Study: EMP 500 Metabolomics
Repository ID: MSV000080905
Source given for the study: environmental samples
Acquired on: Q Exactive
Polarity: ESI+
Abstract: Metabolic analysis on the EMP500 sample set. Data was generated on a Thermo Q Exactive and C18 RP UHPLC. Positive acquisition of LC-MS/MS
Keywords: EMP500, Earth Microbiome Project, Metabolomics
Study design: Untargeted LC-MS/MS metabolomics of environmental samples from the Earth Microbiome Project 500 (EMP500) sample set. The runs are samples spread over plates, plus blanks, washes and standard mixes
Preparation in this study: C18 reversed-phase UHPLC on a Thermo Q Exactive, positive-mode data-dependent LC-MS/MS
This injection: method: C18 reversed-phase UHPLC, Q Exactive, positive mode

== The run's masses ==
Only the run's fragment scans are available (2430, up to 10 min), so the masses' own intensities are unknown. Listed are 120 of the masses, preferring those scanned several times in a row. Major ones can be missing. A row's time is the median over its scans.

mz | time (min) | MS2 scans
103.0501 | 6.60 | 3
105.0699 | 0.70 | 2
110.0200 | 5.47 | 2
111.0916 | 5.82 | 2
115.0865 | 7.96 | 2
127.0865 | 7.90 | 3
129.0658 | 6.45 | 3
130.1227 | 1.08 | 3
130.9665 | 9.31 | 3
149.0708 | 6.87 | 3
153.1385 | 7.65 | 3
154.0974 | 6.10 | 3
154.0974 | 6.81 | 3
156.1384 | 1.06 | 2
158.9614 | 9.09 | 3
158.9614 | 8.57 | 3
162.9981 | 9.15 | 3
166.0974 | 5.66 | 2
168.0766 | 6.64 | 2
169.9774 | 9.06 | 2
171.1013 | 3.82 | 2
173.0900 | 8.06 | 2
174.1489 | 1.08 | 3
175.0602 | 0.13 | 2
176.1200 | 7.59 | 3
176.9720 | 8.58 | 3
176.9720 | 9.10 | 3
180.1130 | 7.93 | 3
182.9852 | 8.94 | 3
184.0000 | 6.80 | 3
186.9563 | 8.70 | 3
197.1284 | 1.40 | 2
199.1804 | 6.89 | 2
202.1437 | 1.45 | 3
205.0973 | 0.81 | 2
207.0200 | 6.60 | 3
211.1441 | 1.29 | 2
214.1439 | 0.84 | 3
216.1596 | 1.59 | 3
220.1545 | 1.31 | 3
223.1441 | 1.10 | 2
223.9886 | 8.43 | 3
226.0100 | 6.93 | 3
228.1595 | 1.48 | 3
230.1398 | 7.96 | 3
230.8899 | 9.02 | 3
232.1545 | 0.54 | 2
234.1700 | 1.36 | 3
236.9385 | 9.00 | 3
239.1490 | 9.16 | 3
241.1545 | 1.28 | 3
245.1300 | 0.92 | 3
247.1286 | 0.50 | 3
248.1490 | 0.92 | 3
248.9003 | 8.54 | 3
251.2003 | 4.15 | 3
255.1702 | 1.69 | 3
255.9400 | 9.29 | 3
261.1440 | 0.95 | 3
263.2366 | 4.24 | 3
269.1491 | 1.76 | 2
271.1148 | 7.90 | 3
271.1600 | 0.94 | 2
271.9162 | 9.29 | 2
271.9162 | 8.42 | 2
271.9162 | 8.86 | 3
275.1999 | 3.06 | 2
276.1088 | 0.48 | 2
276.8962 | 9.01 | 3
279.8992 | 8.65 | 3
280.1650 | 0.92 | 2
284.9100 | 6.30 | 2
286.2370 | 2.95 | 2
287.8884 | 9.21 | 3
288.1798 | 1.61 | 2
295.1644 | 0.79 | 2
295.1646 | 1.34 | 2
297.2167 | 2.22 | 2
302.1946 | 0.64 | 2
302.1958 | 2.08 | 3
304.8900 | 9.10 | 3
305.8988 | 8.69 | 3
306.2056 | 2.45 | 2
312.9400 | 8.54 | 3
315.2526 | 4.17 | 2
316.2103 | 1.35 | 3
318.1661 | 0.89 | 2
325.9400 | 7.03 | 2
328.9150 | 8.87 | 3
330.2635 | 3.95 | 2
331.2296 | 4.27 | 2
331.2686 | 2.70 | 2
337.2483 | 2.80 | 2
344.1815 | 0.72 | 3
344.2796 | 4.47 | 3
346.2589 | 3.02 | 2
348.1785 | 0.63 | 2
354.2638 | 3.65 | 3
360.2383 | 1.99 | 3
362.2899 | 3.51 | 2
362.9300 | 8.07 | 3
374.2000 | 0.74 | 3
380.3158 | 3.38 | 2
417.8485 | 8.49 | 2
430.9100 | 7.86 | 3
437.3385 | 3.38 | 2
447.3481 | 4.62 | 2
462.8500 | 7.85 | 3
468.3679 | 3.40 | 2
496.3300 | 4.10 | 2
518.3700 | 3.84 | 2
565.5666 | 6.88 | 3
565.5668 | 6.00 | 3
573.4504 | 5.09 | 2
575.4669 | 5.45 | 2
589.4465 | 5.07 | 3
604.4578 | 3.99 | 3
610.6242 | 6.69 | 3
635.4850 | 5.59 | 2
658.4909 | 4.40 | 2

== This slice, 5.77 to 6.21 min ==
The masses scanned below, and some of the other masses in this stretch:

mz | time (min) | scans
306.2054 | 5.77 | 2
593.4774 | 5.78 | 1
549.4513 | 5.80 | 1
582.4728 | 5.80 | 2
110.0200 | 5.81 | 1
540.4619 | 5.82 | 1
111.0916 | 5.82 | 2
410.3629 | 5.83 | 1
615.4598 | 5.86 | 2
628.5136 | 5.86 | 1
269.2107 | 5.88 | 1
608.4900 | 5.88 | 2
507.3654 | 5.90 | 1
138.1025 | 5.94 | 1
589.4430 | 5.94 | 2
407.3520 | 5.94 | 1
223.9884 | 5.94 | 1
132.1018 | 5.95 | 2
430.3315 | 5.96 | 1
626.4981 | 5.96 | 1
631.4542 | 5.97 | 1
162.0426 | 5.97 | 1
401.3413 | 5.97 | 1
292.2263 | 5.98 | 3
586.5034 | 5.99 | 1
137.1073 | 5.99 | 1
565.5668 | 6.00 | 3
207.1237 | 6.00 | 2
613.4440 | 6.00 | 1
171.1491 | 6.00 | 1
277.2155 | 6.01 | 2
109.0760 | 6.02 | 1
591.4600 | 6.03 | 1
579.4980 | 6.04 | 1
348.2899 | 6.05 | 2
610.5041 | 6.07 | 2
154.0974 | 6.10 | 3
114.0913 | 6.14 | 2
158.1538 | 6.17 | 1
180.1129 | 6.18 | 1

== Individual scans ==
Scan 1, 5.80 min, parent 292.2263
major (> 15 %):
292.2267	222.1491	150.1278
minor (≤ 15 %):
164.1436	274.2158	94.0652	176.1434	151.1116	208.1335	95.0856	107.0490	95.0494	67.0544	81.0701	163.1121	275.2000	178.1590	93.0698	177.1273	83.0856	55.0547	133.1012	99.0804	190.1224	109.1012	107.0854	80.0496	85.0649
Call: Ion formula C18H30NO2+; adduct and structure open.
Peaks:
- 292.2267 = C18H30NO2+ (precursor)
- 275.2000 = C18H27O2+
- 274.2158 = C18H28NO+
- 222.1491 = C13H20NO2+
- 208.1335 = C12H18NO2+
- 190.1224 = C12H16NO+
- 178.1590 = C12H20N+
- 177.1273 = C12H17O+
- 176.1434 = C12H18N+
- 164.1436 = C11H18N+
- 163.1121 = C11H15O+
- 151.1116 = C10H15O+
- 150.1278 = C10H16N+
- 133.1012 = C10H13+
- 109.1012 = C8H13+
- 107.0854 = C8H11+
- 107.0490 = C7H7O+
- 99.0804 = C6H11O+
- 95.0856 = C7H11+
- 95.0494 = C6H7O+
- 94.0652 = C6H8N+
- 93.0698 = C7H9+
- 85.0649 = C5H9O+
- 83.0856 = C6H11+
- 81.0701 = C6H9+
- 80.0496 = C5H6N+
- 67.0544 = C5H7+
- 55.0547 = C4H7+

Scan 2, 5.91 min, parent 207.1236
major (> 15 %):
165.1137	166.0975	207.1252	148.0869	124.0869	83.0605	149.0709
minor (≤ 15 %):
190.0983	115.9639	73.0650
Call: Ion formula C10H15N4O+; adduct and structure open.
Peaks:
- 207.1252 = C10H15N4O+ (precursor)
- 190.0983 = C10H12N3O+
- 166.0975 = C8H12N3O+
- 165.1137 = C8H13N4+
- 149.0709 = C8H9N2O+
- 148.0869 = C8H10N3+
- 124.0869 = C6H10N3+
- 83.0605 = C4H7N2+
- 73.0650 = C4H9O+

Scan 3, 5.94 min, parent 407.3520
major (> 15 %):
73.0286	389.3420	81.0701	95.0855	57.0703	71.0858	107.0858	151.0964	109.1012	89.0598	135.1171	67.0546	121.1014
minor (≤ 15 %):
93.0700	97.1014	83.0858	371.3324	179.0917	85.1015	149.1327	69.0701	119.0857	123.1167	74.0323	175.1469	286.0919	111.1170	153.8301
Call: Ion formula C26H47O3+; adduct and structure open.
Peaks:
- 389.3420 = C26H45O2+
- 371.3324 = C26H43O+
- 149.1327 = C11H17+
- 135.1171 = C10H15+
- 123.1167 = C9H15+
- 119.0857 = C9H11+
- 111.1170 = C8H15+
- 109.1012 = C8H13+
- 107.0858 = C8H11+
- 97.1014 = C7H13+
- 95.0855 = C7H11+
- 93.0700 = C7H9+
- 85.1015 = C6H13+
- 83.0858 = C6H11+
- 81.0701 = C6H9+
- 73.0286 = C3H5O2+
- 71.0858 = C5H11+
- 69.0701 = C5H9+
- 67.0546 = C5H7+
- 57.0703 = C4H9+

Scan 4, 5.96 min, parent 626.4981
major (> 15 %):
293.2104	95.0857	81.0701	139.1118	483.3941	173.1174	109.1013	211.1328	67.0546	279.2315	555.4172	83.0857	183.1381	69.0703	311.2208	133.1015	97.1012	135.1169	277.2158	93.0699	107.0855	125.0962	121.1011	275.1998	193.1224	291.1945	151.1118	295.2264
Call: Best ion formula, uncertain: C36H68NO7+.
Peaks:
- 311.2208 = C18H31O4+
- 295.2264 = C18H31O3+
- 293.2104 = C18H29O3+
- 291.1945 = C18H27O3+
- 279.2315 = C18H31O2+
- 277.2158 = C18H29O2+
- 275.1998 = C18H27O2+
- 211.1328 = C12H19O3+
- 193.1224 = C12H17O2+
- 183.1381 = C11H19O2+
- 173.1174 = C9H17O3+
- 151.1118 = C10H15O+
- 139.1118 = C9H15O+
- 135.1169 = C10H15+
- 133.1015 = C10H13+
- 125.0962 = C8H13O+
- 109.1013 = C8H13+
- 107.0855 = C8H11+
- 97.1012 = C7H13+
- 95.0857 = C7H11+
- 93.0699 = C7H9+
- 83.0857 = C6H11+
- 81.0701 = C6H9+
- 69.0703 = C5H9+
- 67.0546 = C5H7+

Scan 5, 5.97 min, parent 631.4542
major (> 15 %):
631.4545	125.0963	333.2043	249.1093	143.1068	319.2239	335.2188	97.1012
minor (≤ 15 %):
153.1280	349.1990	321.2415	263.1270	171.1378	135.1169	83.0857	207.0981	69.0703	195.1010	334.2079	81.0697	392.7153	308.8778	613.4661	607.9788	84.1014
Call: Low-mass fragments fit 153.1280 C10H17O+, 143.1068 C8H15O2+, 135.1169 C10H15+, 125.0963 C8H13O+, 97.1012 C7H13+, 83.0857 C6H11+, 81.0697 C6H9+, 69.0703 C5H9+.

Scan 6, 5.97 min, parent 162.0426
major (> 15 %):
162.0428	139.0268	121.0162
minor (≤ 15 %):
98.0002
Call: Reads as calcium adduct ion (CaC2H10N4O2+).

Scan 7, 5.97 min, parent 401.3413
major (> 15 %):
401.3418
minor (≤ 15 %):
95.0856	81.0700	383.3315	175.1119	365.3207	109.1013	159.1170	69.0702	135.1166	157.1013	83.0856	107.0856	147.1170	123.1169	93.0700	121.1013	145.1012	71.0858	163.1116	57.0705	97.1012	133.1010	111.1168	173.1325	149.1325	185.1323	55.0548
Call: [M+H]+ of 7-Oxocholesterol (C27H44O2); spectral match. C1(O)CCC2(C)C(=CC(=O)C3C2CCC2(C)C(C(C)CCCC(C)C)CCC32)C1.
Peaks:
- 401.3418 = C27H45O2+ (precursor)
- 383.3315 = C27H43O+
- 365.3207 = C27H41+
- 185.1323 = C14H17+
- 175.1119 = C12H15O+
- 173.1325 = C13H17+
- 163.1116 = C11H15O+
- 159.1170 = C12H15+
- 157.1013 = C12H13+
- 149.1325 = C11H17+
- 147.1170 = C11H15+
- 145.1012 = C11H13+
- 135.1166 = C10H15+
- 133.1010 = C10H13+
- 123.1169 = C9H15+
- 109.1013 = C8H13+
- 107.0856 = C8H11+
- 95.0856 = C7H11+
- 93.0700 = C7H9+
- 83.0856 = C6H11+
- 81.0700 = C6H9+
- 69.0702 = C5H9+
- 57.0705 = C4H9+

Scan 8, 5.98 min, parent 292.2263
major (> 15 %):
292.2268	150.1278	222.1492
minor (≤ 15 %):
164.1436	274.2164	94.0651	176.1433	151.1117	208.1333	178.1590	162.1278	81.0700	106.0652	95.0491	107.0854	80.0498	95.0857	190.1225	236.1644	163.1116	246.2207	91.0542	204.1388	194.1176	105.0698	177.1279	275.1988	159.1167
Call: Ion formula C18H30NO2+; adduct and structure open.
Peaks:
- 292.2268 = C18H30NO2+ (precursor)
- 274.2164 = C18H28NO+
- 246.2207 = C17H28N+
- 236.1644 = C14H22NO2+
- 222.1492 = C13H20NO2+
- 208.1333 = C12H18NO2+
- 204.1388 = C13H18NO+
- 194.1176 = C11H16NO2+
- 190.1225 = C12H16NO+
- 178.1590 = C12H20N+
- 177.1279 = C12H17O+
- 176.1433 = C12H18N+
- 164.1436 = C11H18N+
- 163.1116 = C11H15O+
- 162.1278 = C11H16N+
- 159.1167 = C12H15+
- 151.1117 = C10H15O+
- 150.1278 = C10H16N+
- 107.0854 = C8H11+
- 106.0652 = C7H8N+
- 105.0698 = C8H9+
- 95.0857 = C7H11+
- 95.0491 = C6H7O+
- 94.0651 = C6H8N+
- 91.0542 = C7H7+
- 81.0700 = C6H9+
- 80.0498 = C5H6N+

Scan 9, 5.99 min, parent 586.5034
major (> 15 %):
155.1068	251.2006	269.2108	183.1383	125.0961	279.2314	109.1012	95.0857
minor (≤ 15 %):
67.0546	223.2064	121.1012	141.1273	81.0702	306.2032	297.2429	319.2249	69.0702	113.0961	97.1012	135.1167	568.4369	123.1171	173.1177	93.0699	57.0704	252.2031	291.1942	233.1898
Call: Formula candidates: C34H68NO6+, score 0.88. Top candidate: [M+NH4]+ of C34H64O6. Under C34H68NO6+: peaks explained: 297.2429 C18H33O3+, 291.1942 C18H27O3+, 279.2314 C18H31O2+, 269.2108 C16H29O3+, 251.2006 C16H27O2+, 233.1898 C16H25O+, 223.2064 C15H27O+, 183.1383 C11H19O2+, 173.1177 C9H17O3+, 155.1068 C9H15O2+, 141.1273 C9H17O+, 135.1167 C10H15+, 125.0961 C8H13O+, 123.1171 C9H15+, 113.0961 C7H13O+, 109.1012 C8H13+, 97.1012 C7H13+, 95.0857 C7H11+, 93.0699 C7H9+, 81.0702 C6H9+, 69.0702 C5H9+, 67.0546 C5H7+, 57.0704 C4H9+.

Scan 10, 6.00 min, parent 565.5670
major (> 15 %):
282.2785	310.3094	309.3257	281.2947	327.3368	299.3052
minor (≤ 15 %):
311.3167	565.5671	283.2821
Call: [M+H]+ of C36H72N2O2; probably N-[2-(hexadecanoylamino)ethyl]octadecanamide, CCCCCCCCCCCCCCCCCC(=O)NCCNC(=O)CCCCCCCCCCCCCCC or a near isomer.
Peaks:
- 565.5671 = C36H73N2O2+ (precursor)
- 327.3368 = C20H43N2O+
- 310.3094 = C20H40NO+
- 309.3257 = C20H41N2+
- 299.3052 = C18H39N2O+
- 282.2785 = C18H36NO+
- 281.2947 = C18H37N2+

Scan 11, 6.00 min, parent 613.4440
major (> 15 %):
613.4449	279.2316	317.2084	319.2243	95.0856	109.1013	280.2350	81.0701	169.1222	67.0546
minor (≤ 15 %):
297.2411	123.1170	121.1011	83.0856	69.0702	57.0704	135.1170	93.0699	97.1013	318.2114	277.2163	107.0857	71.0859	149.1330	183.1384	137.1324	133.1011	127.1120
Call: Low-mass fragments fit 149.1330 C11H17+, 137.1324 C10H17+, 135.1170 C10H15+, 133.1011 C10H13+, 127.1120 C8H15O+, 123.1170 C9H15+, 109.1013 C8H13+, 107.0857 C8H11+, 97.1013 C7H13+, 95.0856 C7H11+, 93.0699 C7H9+, 83.0856 C6H11+, 81.0701 C6H9+, 71.0859 C5H11+, 69.0702 C5H9+, 67.0546 C5H7+, 57.0704 C4H9+.

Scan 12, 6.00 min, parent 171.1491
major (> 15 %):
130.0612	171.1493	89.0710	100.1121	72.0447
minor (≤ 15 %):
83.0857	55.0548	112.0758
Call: Likely formula C9H18N2O ([M+H]+, ion C9H19N2O+).
Peaks:
- 171.1493 = C9H19N2O+ (precursor)
- 112.0758 = C6H10NO+
- 100.1121 = C6H14N+
- 89.0710 = C3H9N2O+
- 83.0857 = C6H11+
- 72.0447 = C3H6NO+
- 55.0548 = C4H7+

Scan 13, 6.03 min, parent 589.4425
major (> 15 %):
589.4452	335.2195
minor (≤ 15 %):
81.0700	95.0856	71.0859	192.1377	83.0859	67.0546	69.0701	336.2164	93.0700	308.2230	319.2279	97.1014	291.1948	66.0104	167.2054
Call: Formula candidates: C31H61N2O8+, score 0.19. Low-mass fragments fit 97.1014 C7H13+, 95.0856 C7H11+, 93.0700 C7H9+, 83.0859 C6H11+, 81.0700 C6H9+, 71.0859 C5H11+, 69.0701 C5H9+, 67.0546 C5H7+.

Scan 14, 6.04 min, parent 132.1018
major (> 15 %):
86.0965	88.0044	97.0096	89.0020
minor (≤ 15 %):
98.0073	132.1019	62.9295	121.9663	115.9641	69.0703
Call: Likely formula C6H13NO2 ([M+H]+, ion C6H14NO2+). Likely class: Carboxylic acids and derivatives.
Peaks:
- 132.1019 = C6H14NO2+ (precursor)
- 86.0965 = C5H12N+
- 69.0703 = C5H9+
Ranked candidates for C6H13NO2 [M+H]+:
- 13% Leucine, CC(C)CC(N)C(=O)O
- 6% Isoleucine, CCC(C)C(N)C(=O)O
- 4% Norleucine, CCCCC(N)C(=O)O
- 77% not listed

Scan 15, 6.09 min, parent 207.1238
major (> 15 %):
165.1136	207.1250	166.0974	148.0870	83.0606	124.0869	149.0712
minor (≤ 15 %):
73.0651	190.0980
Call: Ion formula C10H15N4O+; adduct and structure open.
Peaks:
- 207.1250 = C10H15N4O+ (precursor)
- 190.0980 = C10H12N3O+
- 166.0974 = C8H12N3O+
- 165.1136 = C8H13N4+
- 149.0712 = C8H9N2O+
- 148.0870 = C8H10N3+
- 124.0869 = C6H10N3+
- 83.0606 = C4H7N2+
- 73.0651 = C4H9O+

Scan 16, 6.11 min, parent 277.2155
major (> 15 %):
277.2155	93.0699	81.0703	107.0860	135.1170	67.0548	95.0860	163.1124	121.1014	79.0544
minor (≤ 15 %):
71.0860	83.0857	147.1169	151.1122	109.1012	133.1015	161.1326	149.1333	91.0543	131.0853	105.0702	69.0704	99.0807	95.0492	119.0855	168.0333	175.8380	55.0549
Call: Ion formula C18H29O2+; adduct and structure open.
Peaks:
- 277.2155 = C18H29O2+ (precursor)
- 163.1124 = C11H15O+
- 161.1326 = C12H17+
- 151.1122 = C10H15O+
- 149.1333 = C11H17+
- 147.1169 = C11H15+
- 135.1170 = C10H15+
- 133.1015 = C10H13+
- 131.0853 = C10H11+
- 119.0855 = C9H11+
- 109.1012 = C8H13+
- 107.0860 = C8H11+
- 105.0702 = C8H9+
- 99.0807 = C6H11O+
- 95.0860 = C7H11+
- 95.0492 = C6H7O+
- 93.0699 = C7H9+
- 91.0543 = C7H7+
- 83.0857 = C6H11+
- 81.0703 = C6H9+
- 79.0544 = C6H7+
- 71.0860 = C5H11+
- 69.0704 = C5H9+
- 67.0548 = C5H7+
- 55.0549 = C4H7+

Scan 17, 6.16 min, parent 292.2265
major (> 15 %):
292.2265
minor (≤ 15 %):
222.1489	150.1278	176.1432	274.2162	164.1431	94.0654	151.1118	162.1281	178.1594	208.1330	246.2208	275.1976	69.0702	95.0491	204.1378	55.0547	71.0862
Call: Ion formula C18H30NO2+; adduct and structure open.
Peaks:
- 292.2265 = C18H30NO2+ (precursor)
- 274.2162 = C18H28NO+
- 246.2208 = C17H28N+
- 222.1489 = C13H20NO2+
- 208.1330 = C12H18NO2+
- 204.1378 = C13H18NO+
- 178.1594 = C12H20N+
- 176.1432 = C12H18N+
- 164.1431 = C11H18N+
- 162.1281 = C11H16N+
- 151.1118 = C10H15O+
- 150.1278 = C10H16N+
- 95.0491 = C6H7O+
- 94.0654 = C6H8N+
- 71.0862 = C5H11+
- 69.0702 = C5H9+
- 55.0547 = C4H7+

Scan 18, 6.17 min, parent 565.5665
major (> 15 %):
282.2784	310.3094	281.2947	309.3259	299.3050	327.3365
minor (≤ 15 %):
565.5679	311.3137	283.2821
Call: [M+H]+ of C36H72N2O2; probably N-[2-(hexadecanoylamino)ethyl]octadecanamide, CCCCCCCCCCCCCCCCCC(=O)NCCNC(=O)CCCCCCCCCCCCCCC or a near isomer.
Peaks:
- 565.5679 = C36H73N2O2+ (precursor)
- 327.3365 = C20H43N2O+
- 310.3094 = C20H40NO+
- 309.3259 = C20H41N2+
- 299.3050 = C18H39N2O+
- 282.2784 = C18H36NO+
- 281.2947 = C18H37N2+

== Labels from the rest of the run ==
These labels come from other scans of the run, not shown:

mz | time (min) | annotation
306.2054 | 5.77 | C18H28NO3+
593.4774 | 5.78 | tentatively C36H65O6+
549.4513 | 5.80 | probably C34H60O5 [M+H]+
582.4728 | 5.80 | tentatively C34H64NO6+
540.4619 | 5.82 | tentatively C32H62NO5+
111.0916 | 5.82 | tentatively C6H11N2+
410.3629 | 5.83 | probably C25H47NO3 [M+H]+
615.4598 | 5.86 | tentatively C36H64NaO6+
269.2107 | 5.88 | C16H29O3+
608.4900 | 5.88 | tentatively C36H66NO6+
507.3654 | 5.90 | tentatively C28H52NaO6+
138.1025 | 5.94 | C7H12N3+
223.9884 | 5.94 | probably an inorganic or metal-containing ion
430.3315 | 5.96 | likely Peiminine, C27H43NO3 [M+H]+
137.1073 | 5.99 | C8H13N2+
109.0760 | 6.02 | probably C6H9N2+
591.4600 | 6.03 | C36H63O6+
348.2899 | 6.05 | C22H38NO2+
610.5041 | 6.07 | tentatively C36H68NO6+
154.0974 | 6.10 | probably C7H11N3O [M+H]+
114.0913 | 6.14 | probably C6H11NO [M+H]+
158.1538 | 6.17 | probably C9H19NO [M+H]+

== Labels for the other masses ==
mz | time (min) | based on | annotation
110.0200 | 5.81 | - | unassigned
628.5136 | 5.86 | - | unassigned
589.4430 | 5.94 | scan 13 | unassigned
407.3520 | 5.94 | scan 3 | C26H47O3+
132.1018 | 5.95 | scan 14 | probably C6H13NO2 [M+H]+
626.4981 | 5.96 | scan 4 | tentatively C36H68NO7+
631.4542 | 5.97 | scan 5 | unassigned
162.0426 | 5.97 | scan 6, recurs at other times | probably a calcium adduct ion (perhaps background, or a peak's tail)
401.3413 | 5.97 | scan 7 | putatively 7-Oxocholesterol, C27H44O2 [M+H]+
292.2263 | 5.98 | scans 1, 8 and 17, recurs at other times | C18H30NO2+ (perhaps background, or a peak's tail)
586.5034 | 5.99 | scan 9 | unassigned
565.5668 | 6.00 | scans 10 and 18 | likely N-[2-(hexadecanoylamino)ethyl]octadecanamide or an isomer, C36H72N2O2 [M+H]+, usually a lab contaminant
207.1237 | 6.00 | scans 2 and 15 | C10H15N4O+
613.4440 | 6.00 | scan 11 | unassigned
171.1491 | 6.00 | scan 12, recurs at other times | probably C9H18N2O [M+H]+ (perhaps background, or a peak's tail)
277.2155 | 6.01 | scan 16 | C18H29O2+
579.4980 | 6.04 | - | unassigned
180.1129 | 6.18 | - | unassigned